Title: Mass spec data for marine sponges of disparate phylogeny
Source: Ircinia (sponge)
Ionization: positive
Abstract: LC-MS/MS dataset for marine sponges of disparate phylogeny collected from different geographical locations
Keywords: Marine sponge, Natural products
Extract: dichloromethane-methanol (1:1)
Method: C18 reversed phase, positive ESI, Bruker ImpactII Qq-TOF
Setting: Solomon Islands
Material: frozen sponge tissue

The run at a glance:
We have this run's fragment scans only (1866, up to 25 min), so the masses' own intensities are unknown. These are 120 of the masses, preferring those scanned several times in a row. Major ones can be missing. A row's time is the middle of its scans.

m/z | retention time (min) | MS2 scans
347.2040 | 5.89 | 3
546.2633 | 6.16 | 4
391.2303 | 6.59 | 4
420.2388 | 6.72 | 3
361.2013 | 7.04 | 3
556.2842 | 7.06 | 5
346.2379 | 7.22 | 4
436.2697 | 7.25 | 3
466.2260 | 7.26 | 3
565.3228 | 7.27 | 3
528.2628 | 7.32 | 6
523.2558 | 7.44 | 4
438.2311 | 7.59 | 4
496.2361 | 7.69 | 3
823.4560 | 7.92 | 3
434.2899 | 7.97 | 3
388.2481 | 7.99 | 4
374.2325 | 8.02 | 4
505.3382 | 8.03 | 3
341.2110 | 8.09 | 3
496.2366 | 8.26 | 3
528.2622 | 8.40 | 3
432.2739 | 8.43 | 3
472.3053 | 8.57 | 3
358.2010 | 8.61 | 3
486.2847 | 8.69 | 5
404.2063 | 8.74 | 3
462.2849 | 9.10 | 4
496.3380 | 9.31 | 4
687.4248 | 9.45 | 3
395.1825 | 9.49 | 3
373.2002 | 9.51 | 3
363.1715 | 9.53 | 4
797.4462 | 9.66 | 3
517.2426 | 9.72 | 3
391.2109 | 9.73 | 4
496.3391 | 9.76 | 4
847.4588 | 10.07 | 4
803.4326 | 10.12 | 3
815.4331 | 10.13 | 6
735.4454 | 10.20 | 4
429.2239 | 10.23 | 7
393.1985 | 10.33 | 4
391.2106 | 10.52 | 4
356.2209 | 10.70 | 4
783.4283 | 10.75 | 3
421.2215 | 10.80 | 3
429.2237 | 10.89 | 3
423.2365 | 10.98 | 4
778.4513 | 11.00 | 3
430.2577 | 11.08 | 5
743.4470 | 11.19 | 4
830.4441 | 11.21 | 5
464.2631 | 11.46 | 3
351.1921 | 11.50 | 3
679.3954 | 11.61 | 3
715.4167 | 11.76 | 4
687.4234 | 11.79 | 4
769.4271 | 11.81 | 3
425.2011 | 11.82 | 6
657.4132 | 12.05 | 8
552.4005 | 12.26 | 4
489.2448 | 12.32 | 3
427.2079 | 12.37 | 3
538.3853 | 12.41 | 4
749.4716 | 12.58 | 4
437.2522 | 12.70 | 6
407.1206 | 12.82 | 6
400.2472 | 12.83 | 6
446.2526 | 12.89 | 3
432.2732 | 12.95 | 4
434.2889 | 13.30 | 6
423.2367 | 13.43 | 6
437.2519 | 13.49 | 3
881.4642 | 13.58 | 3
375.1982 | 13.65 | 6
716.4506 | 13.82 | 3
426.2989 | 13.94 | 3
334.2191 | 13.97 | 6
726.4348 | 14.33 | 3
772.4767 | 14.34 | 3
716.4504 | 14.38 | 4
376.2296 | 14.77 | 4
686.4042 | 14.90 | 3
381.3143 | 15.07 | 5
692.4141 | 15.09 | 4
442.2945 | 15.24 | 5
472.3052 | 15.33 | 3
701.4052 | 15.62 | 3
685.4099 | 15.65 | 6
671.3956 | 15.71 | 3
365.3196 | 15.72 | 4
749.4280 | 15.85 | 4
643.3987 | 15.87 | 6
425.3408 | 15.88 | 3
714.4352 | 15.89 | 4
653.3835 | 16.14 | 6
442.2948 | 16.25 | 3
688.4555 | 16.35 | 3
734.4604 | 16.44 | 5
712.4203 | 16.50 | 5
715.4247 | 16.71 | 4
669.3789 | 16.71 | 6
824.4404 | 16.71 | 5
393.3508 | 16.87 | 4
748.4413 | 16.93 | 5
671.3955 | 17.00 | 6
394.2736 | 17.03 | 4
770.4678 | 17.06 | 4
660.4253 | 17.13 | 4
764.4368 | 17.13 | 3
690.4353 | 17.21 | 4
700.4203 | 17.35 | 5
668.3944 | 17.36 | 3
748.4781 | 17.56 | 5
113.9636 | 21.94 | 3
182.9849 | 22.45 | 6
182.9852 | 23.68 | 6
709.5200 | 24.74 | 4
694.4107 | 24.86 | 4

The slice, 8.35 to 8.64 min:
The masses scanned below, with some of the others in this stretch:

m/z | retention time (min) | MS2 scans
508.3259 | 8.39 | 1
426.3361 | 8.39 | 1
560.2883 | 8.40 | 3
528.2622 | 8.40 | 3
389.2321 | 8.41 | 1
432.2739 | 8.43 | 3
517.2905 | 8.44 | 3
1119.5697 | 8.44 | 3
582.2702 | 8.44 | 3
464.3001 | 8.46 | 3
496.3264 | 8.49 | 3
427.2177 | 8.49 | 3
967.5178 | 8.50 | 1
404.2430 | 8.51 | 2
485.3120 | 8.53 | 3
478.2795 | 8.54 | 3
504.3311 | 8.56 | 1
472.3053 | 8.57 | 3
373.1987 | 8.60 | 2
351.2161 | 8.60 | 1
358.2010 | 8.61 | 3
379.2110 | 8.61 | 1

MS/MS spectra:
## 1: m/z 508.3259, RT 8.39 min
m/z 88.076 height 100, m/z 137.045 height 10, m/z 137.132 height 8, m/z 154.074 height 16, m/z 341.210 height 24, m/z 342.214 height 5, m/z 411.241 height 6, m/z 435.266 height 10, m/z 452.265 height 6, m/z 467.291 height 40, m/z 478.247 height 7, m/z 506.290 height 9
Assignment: By mass alone: 88.076 C4H10NO+. No formula scored well. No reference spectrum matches.

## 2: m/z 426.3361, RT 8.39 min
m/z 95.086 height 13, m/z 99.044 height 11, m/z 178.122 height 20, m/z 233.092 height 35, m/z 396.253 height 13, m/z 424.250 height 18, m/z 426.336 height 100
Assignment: Tentative composition C28H44NO2+. This ion alone may not settle the call.

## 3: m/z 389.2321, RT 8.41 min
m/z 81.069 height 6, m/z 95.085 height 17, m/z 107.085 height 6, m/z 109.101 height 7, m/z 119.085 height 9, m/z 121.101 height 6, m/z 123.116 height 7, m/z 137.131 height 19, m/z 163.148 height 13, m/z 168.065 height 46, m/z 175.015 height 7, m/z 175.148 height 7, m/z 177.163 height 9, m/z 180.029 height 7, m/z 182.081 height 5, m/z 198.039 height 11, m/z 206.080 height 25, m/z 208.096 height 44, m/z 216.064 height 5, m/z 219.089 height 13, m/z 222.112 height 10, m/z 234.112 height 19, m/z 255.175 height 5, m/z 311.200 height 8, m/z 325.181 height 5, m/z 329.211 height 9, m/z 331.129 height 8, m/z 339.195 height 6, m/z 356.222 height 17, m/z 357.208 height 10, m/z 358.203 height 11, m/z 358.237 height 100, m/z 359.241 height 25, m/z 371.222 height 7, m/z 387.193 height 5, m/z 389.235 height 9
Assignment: By mass alone: 163.148 C12H19+, 121.101 C9H13+, 119.085 C9H11+, 109.101 C8H13+, 107.085 C8H11+, 95.085 C7H11+, 81.069 C6H9+. No formula scored well. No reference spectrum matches.

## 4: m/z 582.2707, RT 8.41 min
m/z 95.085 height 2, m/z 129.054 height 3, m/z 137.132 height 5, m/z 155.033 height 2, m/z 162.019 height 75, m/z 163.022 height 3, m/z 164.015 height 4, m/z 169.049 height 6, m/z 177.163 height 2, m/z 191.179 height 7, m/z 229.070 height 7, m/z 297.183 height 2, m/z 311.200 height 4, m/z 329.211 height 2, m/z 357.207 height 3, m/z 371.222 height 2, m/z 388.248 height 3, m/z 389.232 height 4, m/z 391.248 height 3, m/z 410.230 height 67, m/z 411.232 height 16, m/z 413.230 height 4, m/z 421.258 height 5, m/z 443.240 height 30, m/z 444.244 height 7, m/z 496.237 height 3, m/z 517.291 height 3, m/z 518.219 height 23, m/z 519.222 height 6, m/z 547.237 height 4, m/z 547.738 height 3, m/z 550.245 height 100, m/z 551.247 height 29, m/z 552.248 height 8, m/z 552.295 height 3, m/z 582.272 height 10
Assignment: Losses from the precursor: CH4O to 550.245. No formula scored well. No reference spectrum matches.

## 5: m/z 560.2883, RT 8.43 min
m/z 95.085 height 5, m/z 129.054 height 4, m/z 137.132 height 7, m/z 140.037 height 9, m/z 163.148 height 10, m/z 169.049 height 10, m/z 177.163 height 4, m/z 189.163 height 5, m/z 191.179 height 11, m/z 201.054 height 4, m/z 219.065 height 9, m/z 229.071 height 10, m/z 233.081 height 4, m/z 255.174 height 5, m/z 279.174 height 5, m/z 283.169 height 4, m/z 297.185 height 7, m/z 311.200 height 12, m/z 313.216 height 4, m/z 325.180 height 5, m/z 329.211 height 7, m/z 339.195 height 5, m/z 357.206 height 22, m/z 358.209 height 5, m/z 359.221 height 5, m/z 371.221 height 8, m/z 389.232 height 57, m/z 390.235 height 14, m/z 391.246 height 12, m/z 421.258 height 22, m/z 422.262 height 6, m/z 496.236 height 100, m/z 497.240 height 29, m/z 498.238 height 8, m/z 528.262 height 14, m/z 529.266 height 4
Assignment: Losses from the precursor: CH4O to 528.262. Ranked ion formulas (unconfirmed): C31H43KN3O4+, score 0.63. If right, neutral C31H43N3O4, [M+K]+. Under C31H43KN3O4+: peaks explained: 528.262 C30H39KN3O3+, 496.236 C29H35KN3O2+, 371.221 C23H31O4+, 359.221 C22H31O4+, 357.206 C22H29O4+, 339.195 C22H27O3+, 329.211 C21H29O3+, 325.180 C21H25O3+, 311.200 C21H27O2+, 297.185 C20H25O2+, 283.169 C19H23O2+, 279.174 C20H23O+, 255.174 C18H23O+, 219.065 C12H11O4+, 201.054 C12H9O3+, 191.179 C14H23+, 189.163 C14H21+, 169.049 C8H9O4+, 163.148 C12H19+, 95.085 C7H11+. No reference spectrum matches.

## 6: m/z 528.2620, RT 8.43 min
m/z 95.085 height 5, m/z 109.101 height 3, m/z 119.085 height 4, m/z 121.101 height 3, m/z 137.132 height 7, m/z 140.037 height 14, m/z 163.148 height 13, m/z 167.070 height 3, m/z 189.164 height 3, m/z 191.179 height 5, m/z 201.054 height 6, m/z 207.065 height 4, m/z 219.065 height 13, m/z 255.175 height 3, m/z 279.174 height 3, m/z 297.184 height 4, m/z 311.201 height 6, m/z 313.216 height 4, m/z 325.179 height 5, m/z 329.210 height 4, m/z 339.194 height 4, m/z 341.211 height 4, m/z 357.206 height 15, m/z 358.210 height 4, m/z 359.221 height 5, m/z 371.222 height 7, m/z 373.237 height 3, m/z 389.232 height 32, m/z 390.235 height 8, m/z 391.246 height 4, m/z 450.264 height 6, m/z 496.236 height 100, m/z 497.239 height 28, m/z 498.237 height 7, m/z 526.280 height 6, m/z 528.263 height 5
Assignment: Losses from the precursor: CH4O to 496.236. By mass alone: 163.148 C12H19+, 95.085 C7H11+. No formula scored well. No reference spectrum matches.

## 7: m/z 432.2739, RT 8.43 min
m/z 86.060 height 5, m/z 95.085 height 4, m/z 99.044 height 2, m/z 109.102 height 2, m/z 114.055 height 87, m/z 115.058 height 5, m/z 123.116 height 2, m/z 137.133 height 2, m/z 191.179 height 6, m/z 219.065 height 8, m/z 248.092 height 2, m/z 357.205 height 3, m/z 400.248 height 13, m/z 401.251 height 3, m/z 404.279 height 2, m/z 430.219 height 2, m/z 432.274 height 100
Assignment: Ion C25H38NO5+, likely [M+H]+ of C25H37NO5; structure open.
Peaks:
  86.060 C4H8NO+
  95.085 C7H11+
  114.055 C5H8NO2+
  191.179 C14H23+
  219.065 C12H11O4+
  400.248 C24H34NO4+ (loss of CH4O)
  432.274 C25H38NO5+ precursor

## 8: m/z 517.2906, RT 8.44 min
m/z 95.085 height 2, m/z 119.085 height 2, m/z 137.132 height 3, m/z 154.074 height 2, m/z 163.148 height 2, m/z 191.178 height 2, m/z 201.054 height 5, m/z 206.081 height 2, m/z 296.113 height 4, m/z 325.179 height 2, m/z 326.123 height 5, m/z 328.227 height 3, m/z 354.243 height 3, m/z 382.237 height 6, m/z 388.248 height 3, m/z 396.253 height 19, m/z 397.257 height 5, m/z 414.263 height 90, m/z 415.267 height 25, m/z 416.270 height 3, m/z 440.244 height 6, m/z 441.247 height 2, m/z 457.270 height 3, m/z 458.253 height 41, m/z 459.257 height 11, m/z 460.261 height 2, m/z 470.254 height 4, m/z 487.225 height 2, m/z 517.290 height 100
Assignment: Tentative composition C28H41N2O7+.
Peaks:
  201.054 C12H9O3+
  296.113 C14H18NO6+
  326.123 C15H20NO7+
  382.237 C24H32NO3+
  396.253 C25H34NO3+
  414.263 C25H36NO4+
  440.244 C26H34NO5+ (loss of C2H7NO2)
  458.253 C26H36NO6+ (loss of C2H5NO)
  470.254 C27H36NO6+ (loss of CH5NO)
  517.290 C28H41N2O7+ precursor

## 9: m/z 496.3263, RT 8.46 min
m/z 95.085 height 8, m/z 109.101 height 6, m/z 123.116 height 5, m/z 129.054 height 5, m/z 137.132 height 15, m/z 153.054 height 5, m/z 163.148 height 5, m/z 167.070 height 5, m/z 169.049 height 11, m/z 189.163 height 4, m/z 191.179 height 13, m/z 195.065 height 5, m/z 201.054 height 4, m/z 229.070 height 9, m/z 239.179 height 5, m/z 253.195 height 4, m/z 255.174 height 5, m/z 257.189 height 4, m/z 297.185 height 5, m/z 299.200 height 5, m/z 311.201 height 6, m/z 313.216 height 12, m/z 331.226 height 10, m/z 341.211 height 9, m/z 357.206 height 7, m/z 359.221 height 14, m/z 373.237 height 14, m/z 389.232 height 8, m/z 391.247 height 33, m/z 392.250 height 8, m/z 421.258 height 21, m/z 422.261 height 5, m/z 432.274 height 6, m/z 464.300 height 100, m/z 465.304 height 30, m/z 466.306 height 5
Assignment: Losses from the precursor: CH4O to 464.300. By mass alone: 123.116 C9H15+, 109.101 C8H13+, 95.085 C7H11+. No formula scored well. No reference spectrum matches.

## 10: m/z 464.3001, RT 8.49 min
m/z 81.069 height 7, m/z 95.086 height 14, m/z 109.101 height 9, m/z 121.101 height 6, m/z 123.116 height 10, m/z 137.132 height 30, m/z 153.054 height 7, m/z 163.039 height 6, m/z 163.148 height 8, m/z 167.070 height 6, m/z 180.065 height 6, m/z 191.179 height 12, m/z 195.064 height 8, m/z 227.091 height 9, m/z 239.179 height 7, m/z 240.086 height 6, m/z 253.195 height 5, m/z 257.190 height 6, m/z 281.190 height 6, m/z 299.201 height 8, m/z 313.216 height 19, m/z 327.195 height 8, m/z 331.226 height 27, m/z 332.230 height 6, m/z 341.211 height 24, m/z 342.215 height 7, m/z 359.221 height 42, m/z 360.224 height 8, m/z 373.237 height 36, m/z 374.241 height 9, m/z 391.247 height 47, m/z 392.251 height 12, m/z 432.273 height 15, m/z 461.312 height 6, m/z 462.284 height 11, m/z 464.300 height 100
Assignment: Tentative composition C26H42NO6+.
Peaks:
  81.069 C6H9+
  95.086 C7H11+
  109.101 C8H13+
  121.101 C9H13+
  123.116 C9H15+
  153.054 C8H9O3+
  163.039 C9H7O3+
  163.148 C12H19+
  167.070 C9H11O3+
  180.065 C9H10NO3+
  191.179 C14H23+
  195.064 C10H11O4+
  227.091 C11H15O5+
  239.179 C18H23+
  240.086 C11H14NO5+
  253.195 C19H25+
  257.190 C18H25O+
  299.201 C20H27O2+
  313.216 C21H29O2+
  331.226 C21H31O3+
  359.221 C22H31O4+
  373.237 C23H33O4+ (loss of C3H9NO2)
  391.247 C23H35O5+ (loss of C3H7NO)
  432.273 C25H38NO5+ (loss of CH4O)
  464.300 C26H42NO6+ precursor

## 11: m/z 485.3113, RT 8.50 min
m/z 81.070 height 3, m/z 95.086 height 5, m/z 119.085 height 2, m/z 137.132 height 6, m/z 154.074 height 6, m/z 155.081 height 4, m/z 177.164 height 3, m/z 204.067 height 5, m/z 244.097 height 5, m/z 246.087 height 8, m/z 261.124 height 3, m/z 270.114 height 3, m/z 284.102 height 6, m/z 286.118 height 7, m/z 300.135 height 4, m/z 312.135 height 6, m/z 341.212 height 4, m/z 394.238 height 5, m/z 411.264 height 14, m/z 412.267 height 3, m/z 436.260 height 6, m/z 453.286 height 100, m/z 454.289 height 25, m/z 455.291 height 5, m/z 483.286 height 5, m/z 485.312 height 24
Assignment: Ion C27H41N4O4+, likely [M+H]+ of C27H40N4O4; structure open.
Peaks:
  95.086 C7H11+
  155.081 C7H11N2O2+
  244.097 C14H14NO3+
  246.087 C12H12N3O3+
  284.102 C15H14N3O3+
  286.118 C15H16N3O3+
  341.212 C22H29O3+
  394.238 C25H32NO3+ (loss of C2H9N3O)
  411.264 C25H35N2O3+ (loss of C2H6N2O)
  436.260 C26H34N3O3+
  453.286 C26H37N4O3+ (loss of CH4O)
  485.312 C27H41N4O4+ precursor

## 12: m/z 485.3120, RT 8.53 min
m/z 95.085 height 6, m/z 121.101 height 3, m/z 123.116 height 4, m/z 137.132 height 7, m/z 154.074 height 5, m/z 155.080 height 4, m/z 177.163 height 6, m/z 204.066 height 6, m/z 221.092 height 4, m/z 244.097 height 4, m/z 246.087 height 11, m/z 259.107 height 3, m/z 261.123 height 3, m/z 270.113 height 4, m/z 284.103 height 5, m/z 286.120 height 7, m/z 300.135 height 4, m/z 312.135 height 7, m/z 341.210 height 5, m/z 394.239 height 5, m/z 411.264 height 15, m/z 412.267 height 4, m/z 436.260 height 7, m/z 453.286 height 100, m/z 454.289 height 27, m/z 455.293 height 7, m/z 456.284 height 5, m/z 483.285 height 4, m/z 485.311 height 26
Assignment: Ion C27H41N4O4+, likely [M+H]+ of C27H40N4O4; structure open.
Peaks:
  95.085 C7H11+
  155.080 C7H11N2O2+
  204.066 C11H10NO3+
  244.097 C14H14NO3+
  246.087 C12H12N3O3+
  284.103 C15H14N3O3+
  312.135 C17H18N3O3+
  341.210 C22H29O3+
  394.239 C25H32NO3+ (loss of C2H9N3O)
  411.264 C25H35N2O3+ (loss of C2H6N2O)
  436.260 C26H34N3O3+
  453.286 C26H37N4O3+ (loss of CH4O)
  456.284 C26H38N3O4+ (loss of CH3N)
  485.311 C27H41N4O4+ precursor

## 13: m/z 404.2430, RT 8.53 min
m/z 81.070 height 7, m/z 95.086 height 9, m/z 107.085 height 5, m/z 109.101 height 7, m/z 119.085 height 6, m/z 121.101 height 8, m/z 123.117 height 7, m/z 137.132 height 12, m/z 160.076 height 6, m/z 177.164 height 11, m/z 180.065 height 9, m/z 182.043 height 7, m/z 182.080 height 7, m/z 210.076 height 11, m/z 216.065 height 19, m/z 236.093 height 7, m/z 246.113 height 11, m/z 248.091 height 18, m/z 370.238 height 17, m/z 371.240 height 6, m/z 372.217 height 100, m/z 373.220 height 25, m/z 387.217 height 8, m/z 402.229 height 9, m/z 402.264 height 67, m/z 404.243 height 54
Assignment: Tentative composition C23H34NO5+.
Peaks:
  81.070 C6H9+
  95.086 C7H11+
  107.085 C8H11+
  109.101 C8H13+
  119.085 C9H11+
  121.101 C9H13+
  123.117 C9H15+
  160.076 C10H10NO+
  180.065 C9H10NO3+
  182.043 C8H8NO4+
  182.080 C9H12NO3+
  210.076 C10H12NO4+
  216.065 C12H10NO3+
  236.093 C12H14NO4+
  246.113 C14H16NO3+
  248.091 C13H14NO4+
  372.217 C22H30NO4+ (loss of CH4O)
  387.217 C23H31O5+ (loss of NH3)
  404.243 C23H34NO5+ precursor

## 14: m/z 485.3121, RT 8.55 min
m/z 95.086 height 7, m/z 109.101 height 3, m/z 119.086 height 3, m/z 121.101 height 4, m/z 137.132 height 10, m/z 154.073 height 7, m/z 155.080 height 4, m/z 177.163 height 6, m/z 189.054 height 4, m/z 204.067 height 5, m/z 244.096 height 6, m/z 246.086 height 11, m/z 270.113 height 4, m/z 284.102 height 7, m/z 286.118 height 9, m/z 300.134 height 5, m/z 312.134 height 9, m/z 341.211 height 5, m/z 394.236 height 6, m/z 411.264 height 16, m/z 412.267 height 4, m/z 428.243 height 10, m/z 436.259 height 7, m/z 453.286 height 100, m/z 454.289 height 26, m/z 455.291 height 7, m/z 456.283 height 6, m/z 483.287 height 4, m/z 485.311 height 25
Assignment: Ion C27H41N4O4+, likely [M+H]+ of C27H40N4O4; structure open.
Peaks:
  95.086 C7H11+
  155.080 C7H11N2O2+
  244.096 C14H14NO3+
  246.086 C12H12N3O3+
  284.102 C15H14N3O3+
  286.118 C15H16N3O3+
  300.134 C16H18N3O3+
  312.134 C17H18N3O3+
  341.211 C22H29O3+
  394.236 C25H32NO3+ (loss of C2H9N3O)
  411.264 C25H35N2O3+ (loss of C2H6N2O)
  436.259 C26H34N3O3+
  453.286 C26H37N4O3+ (loss of CH4O)
  456.283 C26H38N3O4+ (loss of CH3N)
  485.311 C27H41N4O4+ precursor

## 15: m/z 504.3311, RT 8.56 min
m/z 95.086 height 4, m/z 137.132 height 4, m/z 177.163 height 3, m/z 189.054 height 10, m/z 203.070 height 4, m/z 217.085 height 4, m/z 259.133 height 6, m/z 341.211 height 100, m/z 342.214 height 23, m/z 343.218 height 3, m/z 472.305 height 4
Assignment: Tentative composition C29H46NO6+.
Peaks:
  189.054 C11H9O3+
  203.070 C12H11O3+
  259.133 C16H19O3+
  341.211 C22H29O3+

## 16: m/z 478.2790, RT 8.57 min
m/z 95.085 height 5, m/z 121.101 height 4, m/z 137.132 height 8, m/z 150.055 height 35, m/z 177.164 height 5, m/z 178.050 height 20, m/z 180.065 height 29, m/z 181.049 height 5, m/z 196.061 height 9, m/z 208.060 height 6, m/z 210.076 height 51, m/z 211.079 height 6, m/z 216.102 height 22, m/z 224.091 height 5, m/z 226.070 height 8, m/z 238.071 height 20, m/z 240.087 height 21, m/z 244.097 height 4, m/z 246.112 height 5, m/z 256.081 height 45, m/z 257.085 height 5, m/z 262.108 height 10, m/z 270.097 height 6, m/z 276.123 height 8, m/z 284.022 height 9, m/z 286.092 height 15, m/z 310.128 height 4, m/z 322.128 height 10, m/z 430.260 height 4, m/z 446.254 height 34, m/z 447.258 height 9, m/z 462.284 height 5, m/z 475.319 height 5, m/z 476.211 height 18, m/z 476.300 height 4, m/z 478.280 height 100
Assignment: Tentative composition C26H40NO7+.
Peaks:
  95.085 C7H11+
  121.101 C9H13+
  150.055 C8H8NO2+
  178.050 C9H8NO3+
  180.065 C9H10NO3+
  181.049 C9H9O4+
  196.061 C9H10NO4+
  208.060 C10H10NO4+
  210.076 C10H12NO4+
  216.102 C13H14NO2+
  224.091 C11H14NO4+
  226.070 C10H12NO5+
  238.071 C11H12NO5+
  240.087 C11H14NO5+
  244.097 C14H14NO3+
  246.112 C14H16NO3+
  256.081 C11H14NO6+
  262.108 C14H16NO4+
  270.097 C12H16NO6+
  276.123 C15H18NO4+
  286.092 C12H16NO7+
  310.128 C15H20NO6+
  322.128 C16H20NO6+
  430.260 C25H36NO5+ (loss of CH4O2)
  446.254 C25H36NO6+ (loss of CH4O)
  478.280 C26H40NO7+ precursor

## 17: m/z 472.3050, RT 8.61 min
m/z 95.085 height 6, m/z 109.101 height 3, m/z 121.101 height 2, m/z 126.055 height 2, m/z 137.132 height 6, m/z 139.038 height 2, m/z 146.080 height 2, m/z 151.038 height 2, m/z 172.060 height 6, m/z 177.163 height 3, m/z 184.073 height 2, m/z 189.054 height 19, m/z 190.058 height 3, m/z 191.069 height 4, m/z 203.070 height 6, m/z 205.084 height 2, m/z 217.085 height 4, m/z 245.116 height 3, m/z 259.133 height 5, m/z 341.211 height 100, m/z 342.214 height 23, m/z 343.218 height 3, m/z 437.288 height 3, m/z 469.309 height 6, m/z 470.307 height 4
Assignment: By mass alone: 95.085 C7H11+. No formula scored well. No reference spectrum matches.

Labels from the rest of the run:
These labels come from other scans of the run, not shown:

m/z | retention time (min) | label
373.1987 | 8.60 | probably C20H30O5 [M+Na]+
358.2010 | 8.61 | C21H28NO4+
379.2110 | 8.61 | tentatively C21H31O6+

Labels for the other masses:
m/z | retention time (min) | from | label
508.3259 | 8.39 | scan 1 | not assigned
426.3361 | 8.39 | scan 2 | tentatively C28H44NO2+
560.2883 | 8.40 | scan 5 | not assigned
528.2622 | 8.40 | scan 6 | not assigned
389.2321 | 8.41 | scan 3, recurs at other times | not assigned (perhaps background, or a peak's tail)
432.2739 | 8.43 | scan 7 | probably C25H37NO5 [M+H]+
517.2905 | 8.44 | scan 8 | tentatively C28H41N2O7+
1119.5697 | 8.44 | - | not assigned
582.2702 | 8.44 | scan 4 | not assigned
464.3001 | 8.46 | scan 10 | tentatively C26H42NO6+
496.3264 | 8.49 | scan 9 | not assigned
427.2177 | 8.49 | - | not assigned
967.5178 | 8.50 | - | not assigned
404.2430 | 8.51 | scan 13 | tentatively C23H34NO5+
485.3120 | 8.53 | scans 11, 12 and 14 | probably C27H40N4O4 [M+H]+
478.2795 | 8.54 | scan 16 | tentatively C26H40NO7+
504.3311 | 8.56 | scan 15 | tentatively C29H46NO6+
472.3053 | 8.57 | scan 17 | not assigned
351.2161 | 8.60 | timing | probably [M+H]+ of the molecule that gives 373.1987 (C20H30O5)

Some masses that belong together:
- At 8.60 min, 2 masses probably come from one molecule, C20H30O5: 373.1987 [M+Na]+ and 351.2161 [M+H]+.